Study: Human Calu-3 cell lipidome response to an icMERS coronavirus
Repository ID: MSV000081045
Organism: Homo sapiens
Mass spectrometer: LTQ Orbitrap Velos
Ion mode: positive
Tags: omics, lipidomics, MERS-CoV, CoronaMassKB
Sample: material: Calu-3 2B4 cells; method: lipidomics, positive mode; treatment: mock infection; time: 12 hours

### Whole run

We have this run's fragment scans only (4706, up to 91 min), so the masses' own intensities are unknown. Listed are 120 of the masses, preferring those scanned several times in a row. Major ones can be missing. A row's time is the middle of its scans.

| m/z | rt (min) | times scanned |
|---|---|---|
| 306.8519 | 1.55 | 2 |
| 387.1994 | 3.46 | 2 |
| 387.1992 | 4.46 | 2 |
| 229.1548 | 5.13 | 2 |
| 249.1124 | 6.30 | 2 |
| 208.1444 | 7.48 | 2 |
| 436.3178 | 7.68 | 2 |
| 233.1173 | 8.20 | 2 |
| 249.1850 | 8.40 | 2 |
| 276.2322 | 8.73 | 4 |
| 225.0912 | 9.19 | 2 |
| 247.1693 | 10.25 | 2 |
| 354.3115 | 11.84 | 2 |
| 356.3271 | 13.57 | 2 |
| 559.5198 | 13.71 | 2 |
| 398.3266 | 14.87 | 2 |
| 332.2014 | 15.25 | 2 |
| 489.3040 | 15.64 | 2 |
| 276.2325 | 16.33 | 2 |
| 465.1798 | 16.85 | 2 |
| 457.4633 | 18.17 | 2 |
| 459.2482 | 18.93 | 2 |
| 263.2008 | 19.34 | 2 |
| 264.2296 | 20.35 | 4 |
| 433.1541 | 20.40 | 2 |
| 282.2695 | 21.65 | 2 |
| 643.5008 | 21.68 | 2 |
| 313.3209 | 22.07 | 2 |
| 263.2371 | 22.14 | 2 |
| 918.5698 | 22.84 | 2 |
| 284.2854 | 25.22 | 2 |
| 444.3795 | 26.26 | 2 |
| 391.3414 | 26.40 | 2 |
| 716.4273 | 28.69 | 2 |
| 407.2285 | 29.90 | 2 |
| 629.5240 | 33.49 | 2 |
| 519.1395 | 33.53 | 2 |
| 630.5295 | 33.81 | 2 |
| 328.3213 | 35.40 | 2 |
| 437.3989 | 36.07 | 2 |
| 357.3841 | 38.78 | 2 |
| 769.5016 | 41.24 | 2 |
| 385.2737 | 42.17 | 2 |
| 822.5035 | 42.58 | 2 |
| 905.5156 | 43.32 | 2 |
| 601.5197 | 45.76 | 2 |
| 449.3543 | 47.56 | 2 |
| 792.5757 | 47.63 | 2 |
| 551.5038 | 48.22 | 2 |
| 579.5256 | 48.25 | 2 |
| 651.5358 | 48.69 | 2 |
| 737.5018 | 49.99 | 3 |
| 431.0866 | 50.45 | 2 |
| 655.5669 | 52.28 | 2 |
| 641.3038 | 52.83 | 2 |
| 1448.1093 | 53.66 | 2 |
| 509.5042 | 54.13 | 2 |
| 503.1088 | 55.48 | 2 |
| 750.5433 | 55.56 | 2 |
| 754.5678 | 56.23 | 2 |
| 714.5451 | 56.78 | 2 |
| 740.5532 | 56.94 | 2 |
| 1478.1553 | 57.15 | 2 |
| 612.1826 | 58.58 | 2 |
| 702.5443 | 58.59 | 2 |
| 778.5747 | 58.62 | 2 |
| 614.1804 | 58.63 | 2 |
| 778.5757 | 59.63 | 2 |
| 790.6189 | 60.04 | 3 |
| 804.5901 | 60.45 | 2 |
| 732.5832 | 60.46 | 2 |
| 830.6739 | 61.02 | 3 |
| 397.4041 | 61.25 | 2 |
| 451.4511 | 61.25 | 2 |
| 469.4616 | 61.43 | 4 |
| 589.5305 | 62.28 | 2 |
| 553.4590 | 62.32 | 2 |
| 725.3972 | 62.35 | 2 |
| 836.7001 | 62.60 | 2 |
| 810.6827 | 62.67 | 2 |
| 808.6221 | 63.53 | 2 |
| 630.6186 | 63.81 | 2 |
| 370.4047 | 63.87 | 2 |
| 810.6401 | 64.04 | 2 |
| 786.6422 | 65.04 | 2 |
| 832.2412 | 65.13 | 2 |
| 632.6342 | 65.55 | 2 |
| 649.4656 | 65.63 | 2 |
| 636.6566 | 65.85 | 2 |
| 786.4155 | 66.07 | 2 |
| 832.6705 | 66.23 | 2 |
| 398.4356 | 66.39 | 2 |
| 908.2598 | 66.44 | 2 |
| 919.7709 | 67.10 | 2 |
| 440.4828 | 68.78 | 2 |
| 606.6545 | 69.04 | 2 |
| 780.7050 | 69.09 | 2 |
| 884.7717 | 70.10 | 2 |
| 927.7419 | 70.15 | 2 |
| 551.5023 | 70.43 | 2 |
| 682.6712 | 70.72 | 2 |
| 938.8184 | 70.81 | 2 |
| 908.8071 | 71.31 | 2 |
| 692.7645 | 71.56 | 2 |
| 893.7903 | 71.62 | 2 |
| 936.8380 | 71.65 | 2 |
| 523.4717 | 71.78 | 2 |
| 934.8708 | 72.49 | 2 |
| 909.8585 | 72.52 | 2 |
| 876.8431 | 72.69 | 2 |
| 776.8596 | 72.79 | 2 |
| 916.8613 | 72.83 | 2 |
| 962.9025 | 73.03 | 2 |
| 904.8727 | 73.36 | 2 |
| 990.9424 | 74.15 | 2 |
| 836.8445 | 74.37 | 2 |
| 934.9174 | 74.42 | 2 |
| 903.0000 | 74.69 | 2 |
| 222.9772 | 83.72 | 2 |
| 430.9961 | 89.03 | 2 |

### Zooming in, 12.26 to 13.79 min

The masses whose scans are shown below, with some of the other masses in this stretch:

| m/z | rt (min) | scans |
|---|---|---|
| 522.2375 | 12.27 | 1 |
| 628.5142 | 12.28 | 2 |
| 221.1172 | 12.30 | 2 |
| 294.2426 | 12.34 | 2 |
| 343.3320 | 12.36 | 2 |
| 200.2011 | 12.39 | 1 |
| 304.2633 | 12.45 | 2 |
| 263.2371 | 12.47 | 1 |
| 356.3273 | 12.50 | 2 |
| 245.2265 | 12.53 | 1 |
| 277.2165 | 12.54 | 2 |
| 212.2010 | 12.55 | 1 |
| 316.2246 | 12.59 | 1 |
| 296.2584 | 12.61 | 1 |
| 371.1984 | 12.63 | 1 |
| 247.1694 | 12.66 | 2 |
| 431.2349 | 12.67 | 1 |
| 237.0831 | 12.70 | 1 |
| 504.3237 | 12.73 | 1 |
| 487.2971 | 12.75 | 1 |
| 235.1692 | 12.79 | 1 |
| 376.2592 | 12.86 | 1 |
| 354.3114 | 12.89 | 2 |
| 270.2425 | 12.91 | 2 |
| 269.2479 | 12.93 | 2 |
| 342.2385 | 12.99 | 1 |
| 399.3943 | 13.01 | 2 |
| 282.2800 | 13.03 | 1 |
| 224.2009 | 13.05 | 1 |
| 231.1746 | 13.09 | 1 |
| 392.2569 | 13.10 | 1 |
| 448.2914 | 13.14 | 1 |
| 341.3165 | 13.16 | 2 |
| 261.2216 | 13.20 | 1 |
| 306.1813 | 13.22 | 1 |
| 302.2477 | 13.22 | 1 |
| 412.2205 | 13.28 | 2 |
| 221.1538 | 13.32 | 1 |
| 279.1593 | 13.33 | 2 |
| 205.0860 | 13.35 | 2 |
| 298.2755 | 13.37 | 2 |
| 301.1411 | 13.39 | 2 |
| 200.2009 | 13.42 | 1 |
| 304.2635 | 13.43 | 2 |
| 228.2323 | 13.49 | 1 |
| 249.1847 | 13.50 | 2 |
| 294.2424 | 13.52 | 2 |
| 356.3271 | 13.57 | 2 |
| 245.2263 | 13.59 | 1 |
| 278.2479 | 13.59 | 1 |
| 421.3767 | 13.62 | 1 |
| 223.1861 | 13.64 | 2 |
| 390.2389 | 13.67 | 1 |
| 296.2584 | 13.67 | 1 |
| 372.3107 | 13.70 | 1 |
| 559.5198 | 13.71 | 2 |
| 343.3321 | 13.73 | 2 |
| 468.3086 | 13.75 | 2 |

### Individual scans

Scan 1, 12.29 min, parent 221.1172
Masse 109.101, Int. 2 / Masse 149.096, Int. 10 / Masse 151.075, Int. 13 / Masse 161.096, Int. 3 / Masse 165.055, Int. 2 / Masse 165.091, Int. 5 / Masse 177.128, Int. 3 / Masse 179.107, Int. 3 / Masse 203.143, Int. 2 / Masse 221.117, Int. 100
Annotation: The ion is C13H17O3+.
Fragment ions: 221.117 precursor | 179.107 C11H15O2+ (C2H2O lost) | 177.128 C12H17O+ (CO2 lost) | 165.091 C10H13O2+ (C3H4O lost) | 165.055 C9H9O3+ (C4H8 lost) | 161.096 C11H13O+ (C2H4O2 lost) | 151.075 C9H11O2+ (C4H6O lost) | 149.096 C10H13O+ (C3H4O2 lost) | 109.101 C8H13+

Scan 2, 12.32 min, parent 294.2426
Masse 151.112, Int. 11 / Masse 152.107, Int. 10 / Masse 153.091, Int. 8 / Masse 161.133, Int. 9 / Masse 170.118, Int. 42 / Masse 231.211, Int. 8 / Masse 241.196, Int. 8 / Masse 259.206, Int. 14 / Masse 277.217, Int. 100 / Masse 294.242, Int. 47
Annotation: The ion is C18H32NO2+.
Fragment ions: 294.242 precursor | 277.217 C18H29O2+ (NH3 lost) | 259.206 C18H27O+ (H2O + NH3 lost) | 241.196 C18H25+ (2 H2O + NH3 lost) | 231.211 C17H27+ (CH5NO2 lost) | 170.118 C9H16NO2+ | 161.133 C12H17+ | 153.091 C9H13O2+ | 152.107 C9H14NO+ | 151.112 C10H15O+

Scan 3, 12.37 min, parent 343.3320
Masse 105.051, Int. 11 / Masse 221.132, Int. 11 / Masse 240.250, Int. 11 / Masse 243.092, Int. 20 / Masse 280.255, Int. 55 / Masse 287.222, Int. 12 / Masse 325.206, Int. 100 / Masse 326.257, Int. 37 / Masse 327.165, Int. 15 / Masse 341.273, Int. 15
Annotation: Ion formula probably C20H43N2O2+. A better scan would help confirm this. Much of the strong signal is not assigned to this ion.

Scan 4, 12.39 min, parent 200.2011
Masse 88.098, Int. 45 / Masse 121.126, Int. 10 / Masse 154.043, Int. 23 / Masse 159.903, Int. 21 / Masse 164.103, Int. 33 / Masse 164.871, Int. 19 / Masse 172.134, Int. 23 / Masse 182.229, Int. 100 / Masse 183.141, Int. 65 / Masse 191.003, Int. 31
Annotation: Ion formula probably C12H26NO+. Much of the strong signal is not assigned to this ion.

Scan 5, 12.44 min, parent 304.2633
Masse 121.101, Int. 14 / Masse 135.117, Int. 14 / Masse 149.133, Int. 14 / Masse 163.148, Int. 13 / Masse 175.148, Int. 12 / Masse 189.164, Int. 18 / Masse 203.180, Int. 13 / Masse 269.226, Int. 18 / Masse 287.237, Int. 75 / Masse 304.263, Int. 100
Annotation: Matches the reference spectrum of FA 20:4 amide: C20H33NO, ion [M+H]+. Double-bond position and branching are not determined. Compound class: fatty acid amide.
Fragment ions: 304.263 precursor | 287.237 C20H31O+ (NH3 lost) | 269.226 C20H29+ (H2O + NH3 lost) | 203.180 C15H23+ | 189.164 C14H21+ | 175.148 C13H19+ | 163.148 C12H19+ | 149.133 C11H17+ | 135.117 C10H15+ | 121.101 C9H13+

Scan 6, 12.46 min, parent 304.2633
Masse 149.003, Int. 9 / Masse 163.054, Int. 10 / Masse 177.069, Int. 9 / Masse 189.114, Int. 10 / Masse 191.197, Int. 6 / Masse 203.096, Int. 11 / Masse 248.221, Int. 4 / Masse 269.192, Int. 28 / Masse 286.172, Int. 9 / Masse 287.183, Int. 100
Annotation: The ion is C20H34NO+. A better scan would help confirm this. Much of the strong signal is not assigned to this ion.

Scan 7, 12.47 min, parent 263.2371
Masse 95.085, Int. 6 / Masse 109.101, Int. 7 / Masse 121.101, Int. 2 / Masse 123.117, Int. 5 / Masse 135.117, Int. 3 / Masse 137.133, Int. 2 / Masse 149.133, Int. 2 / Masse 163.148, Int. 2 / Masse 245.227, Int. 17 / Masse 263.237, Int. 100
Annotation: The ion is C18H31O+. Likely class: Fatty Acyls.
Fragment ions: 263.237 precursor | 245.227 C18H29+ (H2O lost) | 163.148 C12H19+ | 149.133 C11H17+ | 137.133 C10H17+ | 135.117 C10H15+ | 123.117 C9H15+ | 121.101 C9H13+ | 109.101 C8H13+ | 95.085 C7H11+

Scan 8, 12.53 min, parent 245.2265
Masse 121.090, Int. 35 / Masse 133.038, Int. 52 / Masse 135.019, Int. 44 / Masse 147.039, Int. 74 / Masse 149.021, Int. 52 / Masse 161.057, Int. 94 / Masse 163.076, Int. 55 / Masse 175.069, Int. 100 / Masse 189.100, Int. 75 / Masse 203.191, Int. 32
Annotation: The ion is C18H29+. A better scan would help confirm this. Much of the strong signal is not assigned to this ion.

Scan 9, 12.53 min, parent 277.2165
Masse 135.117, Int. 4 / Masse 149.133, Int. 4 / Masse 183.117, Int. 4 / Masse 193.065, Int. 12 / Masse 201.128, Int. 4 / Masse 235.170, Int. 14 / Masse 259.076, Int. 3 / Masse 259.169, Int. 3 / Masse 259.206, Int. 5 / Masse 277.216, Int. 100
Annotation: The ion is C18H29O2+.
Fragment ions: 277.216 precursor | 259.206 C18H27O+ (H2O lost) | 235.170 C15H23O2+ (C3H6 lost) | 149.133 C11H17+ | 135.117 C10H15+

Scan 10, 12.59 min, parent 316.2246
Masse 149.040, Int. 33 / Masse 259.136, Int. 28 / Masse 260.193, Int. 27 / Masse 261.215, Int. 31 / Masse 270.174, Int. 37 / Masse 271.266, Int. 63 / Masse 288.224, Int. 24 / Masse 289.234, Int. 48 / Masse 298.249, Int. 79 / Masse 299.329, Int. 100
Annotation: Ion formula probably C18H31NNaO2+. Another ion of the same compound would help confirm this. Much of the strong signal is not assigned to this ion.

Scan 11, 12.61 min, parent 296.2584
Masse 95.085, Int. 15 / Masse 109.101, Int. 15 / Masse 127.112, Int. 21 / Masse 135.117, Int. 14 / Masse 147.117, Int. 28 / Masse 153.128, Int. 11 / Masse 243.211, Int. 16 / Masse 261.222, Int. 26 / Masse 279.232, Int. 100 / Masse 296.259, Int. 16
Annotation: The ion is C18H34NO2+.
Fragment ions: 296.259 precursor | 279.232 C18H31O2+ (NH3 lost) | 261.222 C18H29O+ (H2O + NH3 lost) | 243.211 C18H27+ (2 H2O + NH3 lost) | 153.128 C10H17O+ | 147.117 C11H15+ | 135.117 C10H15+ | 127.112 C8H15O+ | 109.101 C8H13+ | 95.085 C7H11+

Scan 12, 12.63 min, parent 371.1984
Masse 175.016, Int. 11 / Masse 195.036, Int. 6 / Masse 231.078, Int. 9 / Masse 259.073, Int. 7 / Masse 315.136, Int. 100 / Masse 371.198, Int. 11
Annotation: Neutral losses: C4H8 to 315.136. Candidate ion formulas, none certain: C19H32O5P+, score 0.38. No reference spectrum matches.

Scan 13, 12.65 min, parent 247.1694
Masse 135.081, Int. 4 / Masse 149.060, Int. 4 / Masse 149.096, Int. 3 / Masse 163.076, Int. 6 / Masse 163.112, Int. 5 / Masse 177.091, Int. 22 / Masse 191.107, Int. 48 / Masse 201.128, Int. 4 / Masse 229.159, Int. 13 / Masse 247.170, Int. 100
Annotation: The ion is C16H23O2+.
Chance of each structure for C16H22O2 [M+H]+: 3-(4-ethoxyphenyl)-2,2-diethylcyclobutan-1-one, CCOc1ccc(C2CC(=O)C2(CC)CC)cc1 0.10 | not listed 0.90
Fragment ions: 247.170 precursor | 229.159 C16H21O+ (H2O lost) | 201.128 C14H17O+ (C2H6O lost) | 191.107 C12H15O2+ (C4H8 lost) | 177.091 C11H13O2+ (C5H10 lost) | 163.112 C11H15O+ (C5H8O lost) | 163.076 C10H11O2+ (C6H12 lost) | 149.096 C10H13O+ (C6H10O lost) | 149.060 C9H9O2+ (C7H14 lost) | 135.081 C9H11O+

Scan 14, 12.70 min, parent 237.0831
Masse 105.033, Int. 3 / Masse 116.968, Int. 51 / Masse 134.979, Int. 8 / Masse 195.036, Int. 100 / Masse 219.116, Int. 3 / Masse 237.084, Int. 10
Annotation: Reads as inorganic or metal-containing ion.

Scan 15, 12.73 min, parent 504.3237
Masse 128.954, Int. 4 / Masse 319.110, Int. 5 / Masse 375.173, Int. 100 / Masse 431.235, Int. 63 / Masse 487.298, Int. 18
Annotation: Ion formula probably C29H47NO4P+.
Chance of each structure for C29H43O4P [M+NH4]+: CC(C)(C)c1cc2c(c(C(C)(C)C)c1)OP(=O)(O)Oc1c(cc(C(C)(C)C)cc1C(C)(C)C)C2 0.47 | not listed 0.53
Fragment ions: 487.298 C29H44O4P+ (NH3 lost) | 431.235 C25H36O4P+ (C4H11N lost) | 375.173 C21H28O4P+ | 319.110 C17H20O4P+

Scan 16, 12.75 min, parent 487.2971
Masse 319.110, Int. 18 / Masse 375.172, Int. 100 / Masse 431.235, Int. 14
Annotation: Tentatively CC(C)(C)c1cc2c(c(C(C)(C)C)c1)OP(=O)(O)Oc1c(cc(C(C)(C)C)cc1C(C)(C)C)C2 (C29H43O4P, [M+H]+). Likely class: Organic phosphoric acids and derivatives.
Chance of each structure for C29H43O4P [M+H]+: CC(C)(C)c1cc2c(c(C(C)(C)C)c1)OP(=O)(O)Oc1c(cc(C(C)(C)C)cc1C(C)(C)C)C2 0.54 | CC(C)(C)c1ccc2c(C(C)(C)C)c1Cc1c(C(C)(C)C)ccc(c1C(C)(C)C)OP(=O)(O)O2 0.04 | COP1(=O)Oc2c(cc(C(C)(C)C)cc2C(C)(C)C)-c2cc(C(C)(C)C)cc(C(C)(C)C)c2O1 0.04 | CC(C)(C)c1cc2c(c(C(C)(C)C)c1)Cc1c(cc(C(C)(C)C)cc1C(C)(C)C)OP(=O)(O)O2 0.04 | not listed 0.34
Fragment ions: 431.235 C25H36O4P+ (C4H8 lost) | 375.172 C21H28O4P+ | 319.110 C17H20O4P+

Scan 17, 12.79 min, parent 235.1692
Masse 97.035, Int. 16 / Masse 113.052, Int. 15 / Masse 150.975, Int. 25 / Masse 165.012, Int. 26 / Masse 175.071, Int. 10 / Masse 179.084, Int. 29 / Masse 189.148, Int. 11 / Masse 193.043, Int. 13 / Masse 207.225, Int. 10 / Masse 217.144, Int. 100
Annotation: The ion is C15H23O2+. A better scan would help confirm this. Much of the strong signal is not assigned to this ion.

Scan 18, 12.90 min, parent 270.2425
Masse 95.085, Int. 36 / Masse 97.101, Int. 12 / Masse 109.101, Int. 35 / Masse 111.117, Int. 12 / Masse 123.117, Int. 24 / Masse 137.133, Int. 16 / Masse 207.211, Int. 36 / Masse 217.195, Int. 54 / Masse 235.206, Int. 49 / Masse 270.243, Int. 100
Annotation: The ion is C16H32NO2+.
Fragment ions: 270.243 precursor | 235.206 C16H27O+ (H2O + NH3 lost) | 217.195 C16H25+ (2 H2O + NH3 lost) | 207.211 C15H27+ (CH5NO2 lost) | 137.133 C10H17+ | 123.117 C9H15+ | 111.117 C8H15+ | 109.101 C8H13+ | 97.101 C7H13+ | 95.085 C7H11+

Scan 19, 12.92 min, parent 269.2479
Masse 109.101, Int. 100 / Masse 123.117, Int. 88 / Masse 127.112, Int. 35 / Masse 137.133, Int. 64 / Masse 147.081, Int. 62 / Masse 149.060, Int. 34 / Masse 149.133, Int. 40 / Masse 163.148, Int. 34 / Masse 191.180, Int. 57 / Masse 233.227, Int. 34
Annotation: The ion is C17H33O2+.
Fragment ions: 233.227 C17H29+ (2 H2O lost) | 191.180 C14H23+ | 137.133 C10H17+ | 127.112 C8H15O+ | 123.117 C9H15+ | 109.101 C8H13+

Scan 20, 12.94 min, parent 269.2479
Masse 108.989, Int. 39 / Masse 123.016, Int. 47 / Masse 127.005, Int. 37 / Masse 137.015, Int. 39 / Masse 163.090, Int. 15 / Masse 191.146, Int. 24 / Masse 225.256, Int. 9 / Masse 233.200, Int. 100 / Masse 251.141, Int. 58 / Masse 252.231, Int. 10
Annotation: The ion is C17H33O2+. A better scan would help confirm this. Much of the strong signal is not assigned to this ion.

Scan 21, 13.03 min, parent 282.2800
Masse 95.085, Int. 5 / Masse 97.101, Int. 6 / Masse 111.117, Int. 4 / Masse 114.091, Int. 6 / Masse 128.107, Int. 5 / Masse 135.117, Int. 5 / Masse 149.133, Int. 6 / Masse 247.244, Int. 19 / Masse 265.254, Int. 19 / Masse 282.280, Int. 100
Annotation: The ion is C18H36NO+. Likely class: Fatty Acyls.
Fragment ions: 282.280 precursor | 149.133 C11H17+ | 135.117 C10H15+ | 128.107 C7H14NO+ | 114.091 C6H12NO+ | 111.117 C8H15+ | 97.101 C7H13+ | 95.085 C7H11+

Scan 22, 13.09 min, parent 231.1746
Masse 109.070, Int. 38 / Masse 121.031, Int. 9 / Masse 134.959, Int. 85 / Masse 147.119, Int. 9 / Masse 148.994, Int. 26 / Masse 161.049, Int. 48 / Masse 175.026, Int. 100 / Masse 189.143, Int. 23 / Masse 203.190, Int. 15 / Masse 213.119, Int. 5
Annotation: The ion is C16H23O+. A better scan would help confirm this. Much of the strong signal is not assigned to this ion.

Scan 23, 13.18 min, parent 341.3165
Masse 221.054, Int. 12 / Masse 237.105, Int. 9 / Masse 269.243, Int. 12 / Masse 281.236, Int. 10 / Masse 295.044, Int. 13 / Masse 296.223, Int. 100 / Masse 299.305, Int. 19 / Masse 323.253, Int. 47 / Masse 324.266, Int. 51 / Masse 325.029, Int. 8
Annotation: Ion formula probably C20H41N2O2+. A better scan would help confirm this. Much of the strong signal is not assigned to this ion.

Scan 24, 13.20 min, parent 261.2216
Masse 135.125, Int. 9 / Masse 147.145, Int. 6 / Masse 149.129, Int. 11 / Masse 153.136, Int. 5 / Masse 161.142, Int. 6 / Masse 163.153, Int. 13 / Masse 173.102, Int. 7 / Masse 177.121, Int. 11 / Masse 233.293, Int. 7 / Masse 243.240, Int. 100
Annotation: The ion is C18H29O+. A better scan would help confirm this. Much of the strong signal is not assigned to this ion.

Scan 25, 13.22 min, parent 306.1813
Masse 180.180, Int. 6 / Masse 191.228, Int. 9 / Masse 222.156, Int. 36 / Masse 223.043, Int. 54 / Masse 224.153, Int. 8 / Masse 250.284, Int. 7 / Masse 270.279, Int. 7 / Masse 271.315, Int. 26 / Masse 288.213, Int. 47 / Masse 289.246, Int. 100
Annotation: Ion formula probably C16H24N3O3+. A better scan would help confirm this. Much of the strong signal is not assigned to this ion.

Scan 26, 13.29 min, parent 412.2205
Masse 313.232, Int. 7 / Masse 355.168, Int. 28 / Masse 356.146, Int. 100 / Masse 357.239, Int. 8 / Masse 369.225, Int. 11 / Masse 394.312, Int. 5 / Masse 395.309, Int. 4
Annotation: Ion formula probably C21H31N3NaO4+. Another ion of the same compound would help confirm this. Much of the strong signal is not assigned to this ion.

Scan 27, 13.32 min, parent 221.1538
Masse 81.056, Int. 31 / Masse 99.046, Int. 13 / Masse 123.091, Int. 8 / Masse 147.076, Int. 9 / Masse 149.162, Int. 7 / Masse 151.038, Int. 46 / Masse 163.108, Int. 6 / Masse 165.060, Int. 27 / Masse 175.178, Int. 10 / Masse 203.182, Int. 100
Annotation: The ion is C14H21O2+. A better scan would help confirm this. Much of the strong signal is not assigned to this ion.

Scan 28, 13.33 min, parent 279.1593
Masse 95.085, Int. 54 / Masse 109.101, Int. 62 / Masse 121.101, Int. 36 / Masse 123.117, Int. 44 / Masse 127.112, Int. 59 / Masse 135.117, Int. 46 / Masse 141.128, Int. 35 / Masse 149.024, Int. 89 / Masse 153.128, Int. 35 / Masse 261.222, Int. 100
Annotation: Ion C16H23O4+, likely [M+H]+ of C16H22O4; structure open.
Chance of each structure for C16H22O4 [M+H]+: Dibutyl phthalate, CCCCOC(=O)c1ccccc1C(=O)OCCCC 0.25 | Diisobutyl phthalate, CC(C)COC(=O)c1ccccc1C(=O)OCC(C)C 0.05 | not listed 0.70
Fragment ions: 153.128 C10H17O+ | 149.024 C8H5O3+ | 141.128 C9H17O+ | 135.117 C10H15+ | 127.112 C8H15O+ | 123.117 C9H15+ | 121.101 C9H13+ | 109.101 C8H13+ | 95.085 C7H11+

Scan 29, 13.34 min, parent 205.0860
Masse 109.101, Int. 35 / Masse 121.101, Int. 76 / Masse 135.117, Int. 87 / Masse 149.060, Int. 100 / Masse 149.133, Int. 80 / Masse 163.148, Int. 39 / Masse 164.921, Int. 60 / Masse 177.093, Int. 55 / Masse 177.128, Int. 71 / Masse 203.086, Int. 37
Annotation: Ion formula probably C12H13O3+.

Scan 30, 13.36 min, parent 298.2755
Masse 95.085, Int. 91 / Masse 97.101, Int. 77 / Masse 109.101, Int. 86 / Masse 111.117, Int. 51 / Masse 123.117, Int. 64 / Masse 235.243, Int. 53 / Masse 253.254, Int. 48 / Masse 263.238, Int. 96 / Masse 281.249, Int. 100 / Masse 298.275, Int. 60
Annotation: The ion is C18H36NO2+.
Chance of each structure for C18H35NO2 [M+H]+: 10-oxooctadecanamide, CCCCCCCCC(=O)CCCCCCCCC(N)=O 0.42 | 8-(3-octyloxiran-2-yl)octanamide, CCCCCCCCC1OC1CCCCCCCC(N)=O 0.08 | not listed 0.50
Fragment ions: 298.275 precursor | 281.249 C18H33O2+ (NH3 lost) | 263.238 C18H31O+ (H2O + NH3 lost) | 235.243 C17H31+ (CH5NO2 lost) | 123.117 C9H15+ | 111.117 C8H15+ | 109.101 C8H13+ | 97.101 C7H13+ | 95.085 C7H11+

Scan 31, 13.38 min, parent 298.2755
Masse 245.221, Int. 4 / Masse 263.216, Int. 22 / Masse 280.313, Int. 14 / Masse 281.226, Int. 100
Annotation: Ion formula probably C18H36NO2+. A better scan would help confirm this. Much of the strong signal is not assigned to this ion.

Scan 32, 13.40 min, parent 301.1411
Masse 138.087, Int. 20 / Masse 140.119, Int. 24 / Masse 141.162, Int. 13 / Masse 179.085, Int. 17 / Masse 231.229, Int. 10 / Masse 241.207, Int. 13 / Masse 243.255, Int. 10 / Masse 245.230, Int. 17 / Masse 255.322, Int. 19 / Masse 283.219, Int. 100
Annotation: Ion formula probably C16H22NaO4+. Much of the strong signal is not assigned to this ion.

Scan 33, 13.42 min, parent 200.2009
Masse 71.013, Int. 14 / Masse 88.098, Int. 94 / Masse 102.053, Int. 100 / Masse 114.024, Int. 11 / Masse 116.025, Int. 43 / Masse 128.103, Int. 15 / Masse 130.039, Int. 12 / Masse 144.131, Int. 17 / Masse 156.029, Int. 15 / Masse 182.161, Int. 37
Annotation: Ion formula probably C12H26NO+. Much of the strong signal is not assigned to this ion.

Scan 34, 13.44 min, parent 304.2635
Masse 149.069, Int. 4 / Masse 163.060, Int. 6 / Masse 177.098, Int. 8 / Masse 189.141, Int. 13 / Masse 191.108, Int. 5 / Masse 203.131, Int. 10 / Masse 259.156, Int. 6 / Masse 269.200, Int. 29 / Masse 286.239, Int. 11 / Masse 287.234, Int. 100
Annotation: Ion formula probably C20H34NO+.

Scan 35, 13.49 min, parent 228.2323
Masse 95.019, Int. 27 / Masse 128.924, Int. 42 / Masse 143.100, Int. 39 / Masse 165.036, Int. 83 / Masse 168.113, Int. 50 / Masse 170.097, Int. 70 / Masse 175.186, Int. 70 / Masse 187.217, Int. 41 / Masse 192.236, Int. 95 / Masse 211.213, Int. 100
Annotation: No formula scored well. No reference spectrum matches.

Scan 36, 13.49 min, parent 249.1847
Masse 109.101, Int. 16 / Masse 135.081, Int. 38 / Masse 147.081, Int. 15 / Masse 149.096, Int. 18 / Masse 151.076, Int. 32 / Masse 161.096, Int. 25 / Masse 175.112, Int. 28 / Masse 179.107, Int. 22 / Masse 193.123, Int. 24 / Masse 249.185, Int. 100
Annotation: Ion C16H25O2+, likely [M+H]+ of C16H24O2; structure open.
Fragment ions: 249.185 precursor | 193.123 C12H17O2+ (C4H8 lost) | 179.107 C11H15O2+ (C5H10 lost) | 175.112 C12H15O+ (C4H10O lost) | 161.096 C11H13O+ (C5H12O lost) | 151.076 C9H11O2+ (C7H14 lost) | 149.096 C10H13O+ | 147.081 C10H11O+ | 135.081 C9H11O+ | 109.101 C8H13+

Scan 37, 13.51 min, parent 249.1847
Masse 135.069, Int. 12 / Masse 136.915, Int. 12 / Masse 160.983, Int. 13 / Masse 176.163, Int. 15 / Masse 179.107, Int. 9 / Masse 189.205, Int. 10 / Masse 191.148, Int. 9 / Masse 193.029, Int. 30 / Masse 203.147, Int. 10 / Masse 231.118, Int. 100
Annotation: The ion is C16H25O2+. A better scan would help confirm this. Much of the strong signal is not assigned to this ion.

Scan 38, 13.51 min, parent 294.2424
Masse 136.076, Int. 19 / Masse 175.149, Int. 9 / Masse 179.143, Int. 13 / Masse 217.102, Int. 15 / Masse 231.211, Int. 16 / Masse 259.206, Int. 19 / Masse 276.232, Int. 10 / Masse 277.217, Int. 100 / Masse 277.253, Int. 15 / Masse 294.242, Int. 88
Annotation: The ion is C18H32NO2+.
Fragment ions: 294.242 precursor | 277.217 C18H29O2+ (NH3 lost) | 276.232 C18H30NO+ (H2O lost) | 259.206 C18H27O+ (H2O + NH3 lost) | 231.211 C17H27+ (CH5NO2 lost) | 179.143 C12H19O+ | 175.149 C13H19+ | 136.076 C8H10NO+

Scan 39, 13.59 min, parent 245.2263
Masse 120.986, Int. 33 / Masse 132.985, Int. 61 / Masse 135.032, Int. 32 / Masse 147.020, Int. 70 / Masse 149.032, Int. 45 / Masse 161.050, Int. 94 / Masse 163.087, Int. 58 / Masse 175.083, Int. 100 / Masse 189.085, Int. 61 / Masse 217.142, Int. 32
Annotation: The ion is C18H29+. A better scan would help confirm this. Much of the strong signal is not assigned to this ion.

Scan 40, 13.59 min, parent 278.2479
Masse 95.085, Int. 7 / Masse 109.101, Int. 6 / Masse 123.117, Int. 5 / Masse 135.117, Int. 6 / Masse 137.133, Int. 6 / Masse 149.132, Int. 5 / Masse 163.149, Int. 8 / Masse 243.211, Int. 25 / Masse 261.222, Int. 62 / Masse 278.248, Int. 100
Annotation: The ion is C18H32NO+.
Fragment ions: 278.248 precursor | 261.222 C18H29O+ (NH3 lost) | 243.211 C18H27+ (H2O + NH3 lost) | 163.149 C12H19+ | 149.132 C11H17+ | 137.133 C10H17+ | 135.117 C10H15+ | 123.117 C9H15+ | 109.101 C8H13+ | 95.085 C7H11+

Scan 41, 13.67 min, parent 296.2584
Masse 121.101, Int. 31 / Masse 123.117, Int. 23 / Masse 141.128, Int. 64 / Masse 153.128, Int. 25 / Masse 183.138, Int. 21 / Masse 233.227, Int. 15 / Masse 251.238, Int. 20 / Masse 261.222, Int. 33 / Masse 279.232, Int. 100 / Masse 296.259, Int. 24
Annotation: The ion is C18H34NO2+.
Fragment ions: 296.259 precursor | 279.232 C18H31O2+ (NH3 lost) | 261.222 C18H29O+ (H2O + NH3 lost) | 251.238 C17H31O+ (CH3NO lost) | 233.227 C17H29+ (CH5NO2 lost) | 183.138 C11H19O2+ | 153.128 C10H17O+ | 141.128 C9H17O+ | 123.117 C9H15+ | 121.101 C9H13+

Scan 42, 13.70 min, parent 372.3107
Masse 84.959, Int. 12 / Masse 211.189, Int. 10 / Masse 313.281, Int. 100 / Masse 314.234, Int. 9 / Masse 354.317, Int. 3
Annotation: Ion formula probably C21H42NO4+. Much of the strong signal is not assigned to this ion.

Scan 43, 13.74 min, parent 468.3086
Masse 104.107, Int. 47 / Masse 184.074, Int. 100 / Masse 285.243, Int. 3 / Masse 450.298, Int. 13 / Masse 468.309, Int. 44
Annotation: Level 3: LPC 14:0 | C22H46NO7P | [M+H]+. Branching and the place of the chain on the backbone are not determined.
Fragment ions: 468.309 precursor | 450.298 C22H45NO6P+ (H2O lost) | 184.074 C5H15NO4P+ | 104.107 C5H14NO+

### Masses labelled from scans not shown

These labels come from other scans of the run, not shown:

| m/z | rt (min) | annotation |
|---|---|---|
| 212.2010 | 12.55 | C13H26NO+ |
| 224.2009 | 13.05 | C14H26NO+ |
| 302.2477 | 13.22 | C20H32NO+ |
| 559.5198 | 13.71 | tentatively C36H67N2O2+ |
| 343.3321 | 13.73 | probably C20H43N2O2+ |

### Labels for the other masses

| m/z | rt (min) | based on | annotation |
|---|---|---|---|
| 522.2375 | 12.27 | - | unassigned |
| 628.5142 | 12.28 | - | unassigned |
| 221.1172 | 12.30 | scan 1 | C13H17O3+ |
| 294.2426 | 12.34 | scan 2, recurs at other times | C18H32NO2+ (perhaps background, or a peak's tail) |
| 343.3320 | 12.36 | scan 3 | tentatively C20H43N2O2+ (the spectrum may be mixed) |
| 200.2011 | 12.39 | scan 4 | tentatively C12H26NO+ (the spectrum may be mixed) |
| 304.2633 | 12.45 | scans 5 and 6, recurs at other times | putatively FA 20:4 amide, C20H33NO [M+H]+ (perhaps background, or a peak's tail) |
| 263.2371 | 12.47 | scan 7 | C18H31O+ |
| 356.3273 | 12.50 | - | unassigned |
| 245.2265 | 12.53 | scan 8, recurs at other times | probably C18H29+ (the spectrum may be mixed) (perhaps background, or a peak's tail) |
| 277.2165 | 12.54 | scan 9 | C18H29O2+ |
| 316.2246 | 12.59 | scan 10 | tentatively C18H31NNaO2+ (the spectrum may be mixed) |
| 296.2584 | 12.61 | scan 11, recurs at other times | C18H34NO2+ (perhaps background, or a peak's tail) |
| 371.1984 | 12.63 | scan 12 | unassigned |
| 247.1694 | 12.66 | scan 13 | C16H23O2+ |
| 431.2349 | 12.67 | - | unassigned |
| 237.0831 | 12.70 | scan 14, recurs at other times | probably an inorganic or metal-containing ion (perhaps background, or a peak's tail) |
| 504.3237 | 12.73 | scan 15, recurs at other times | tentatively C29H47NO4P+ (perhaps background, or a peak's tail) |
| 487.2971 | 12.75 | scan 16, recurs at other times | tentatively CC(C)(C)c1cc2c(c(C(C)(C)C)c1)OP(=O)(O)Oc1c(cc(C(C)(C)C)cc1C(C)(C)C)C2, C29H43O4P [M+H]+, usually a lab contaminant (perhaps background, or a peak's tail) |
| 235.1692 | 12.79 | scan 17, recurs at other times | probably C15H23O2+ (the spectrum may be mixed) (perhaps background, or a peak's tail) |
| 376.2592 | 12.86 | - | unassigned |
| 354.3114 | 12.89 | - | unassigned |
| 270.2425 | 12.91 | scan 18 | C16H32NO2+ |
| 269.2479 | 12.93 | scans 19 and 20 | C17H33O2+ |
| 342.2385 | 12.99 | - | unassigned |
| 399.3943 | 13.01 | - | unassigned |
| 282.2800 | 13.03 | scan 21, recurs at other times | C18H36NO+ (perhaps background, or a peak's tail) |
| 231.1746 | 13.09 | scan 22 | probably C16H23O+ (the spectrum may be mixed) |
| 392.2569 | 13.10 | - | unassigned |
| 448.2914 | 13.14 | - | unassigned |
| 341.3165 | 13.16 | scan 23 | tentatively C20H41N2O2+ (the spectrum may be mixed) |
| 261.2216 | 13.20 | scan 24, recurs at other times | probably C18H29O+ (the spectrum may be mixed) (perhaps background, or a peak's tail) |
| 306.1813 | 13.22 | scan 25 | tentatively C16H24N3O3+ (the spectrum may be mixed) |
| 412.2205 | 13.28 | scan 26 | tentatively C21H31N3NaO4+ (the spectrum may be mixed) |
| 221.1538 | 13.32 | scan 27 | probably C14H21O2+ (the spectrum may be mixed) |
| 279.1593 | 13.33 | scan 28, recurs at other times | probably C16H22O4 [M+H]+ (perhaps background, or a peak's tail) |
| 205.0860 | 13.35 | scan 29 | tentatively C12H13O3+ |
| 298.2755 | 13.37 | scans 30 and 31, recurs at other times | C18H36NO2+ (perhaps background, or a peak's tail) |
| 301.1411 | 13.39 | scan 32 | tentatively C16H22NaO4+ (the spectrum may be mixed) |
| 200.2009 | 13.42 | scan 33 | tentatively C12H26NO+ (the spectrum may be mixed) |
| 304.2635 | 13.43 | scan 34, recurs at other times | tentatively C20H34NO+ (perhaps background, or a peak's tail) |
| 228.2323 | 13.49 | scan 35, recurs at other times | unassigned (perhaps background, or a peak's tail) |
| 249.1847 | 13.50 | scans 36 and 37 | probably C16H24O2 [M+H]+ |
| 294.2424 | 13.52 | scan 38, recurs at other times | C18H32NO2+ (perhaps background, or a peak's tail) |
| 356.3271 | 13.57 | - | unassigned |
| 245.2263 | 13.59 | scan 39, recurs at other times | probably C18H29+ (the spectrum may be mixed) (perhaps background, or a peak's tail) |
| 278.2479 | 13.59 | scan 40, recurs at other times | C18H32NO+ (perhaps background, or a peak's tail) |
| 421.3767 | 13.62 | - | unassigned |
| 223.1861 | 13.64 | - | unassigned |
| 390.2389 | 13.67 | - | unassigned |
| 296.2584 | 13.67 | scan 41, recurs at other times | C18H34NO2+ (perhaps background, or a peak's tail) |
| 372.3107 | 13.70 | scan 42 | tentatively C21H42NO4+ (the spectrum may be mixed) |
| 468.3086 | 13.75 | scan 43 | LPC 14:0, C22H46NO7P [M+H]+ |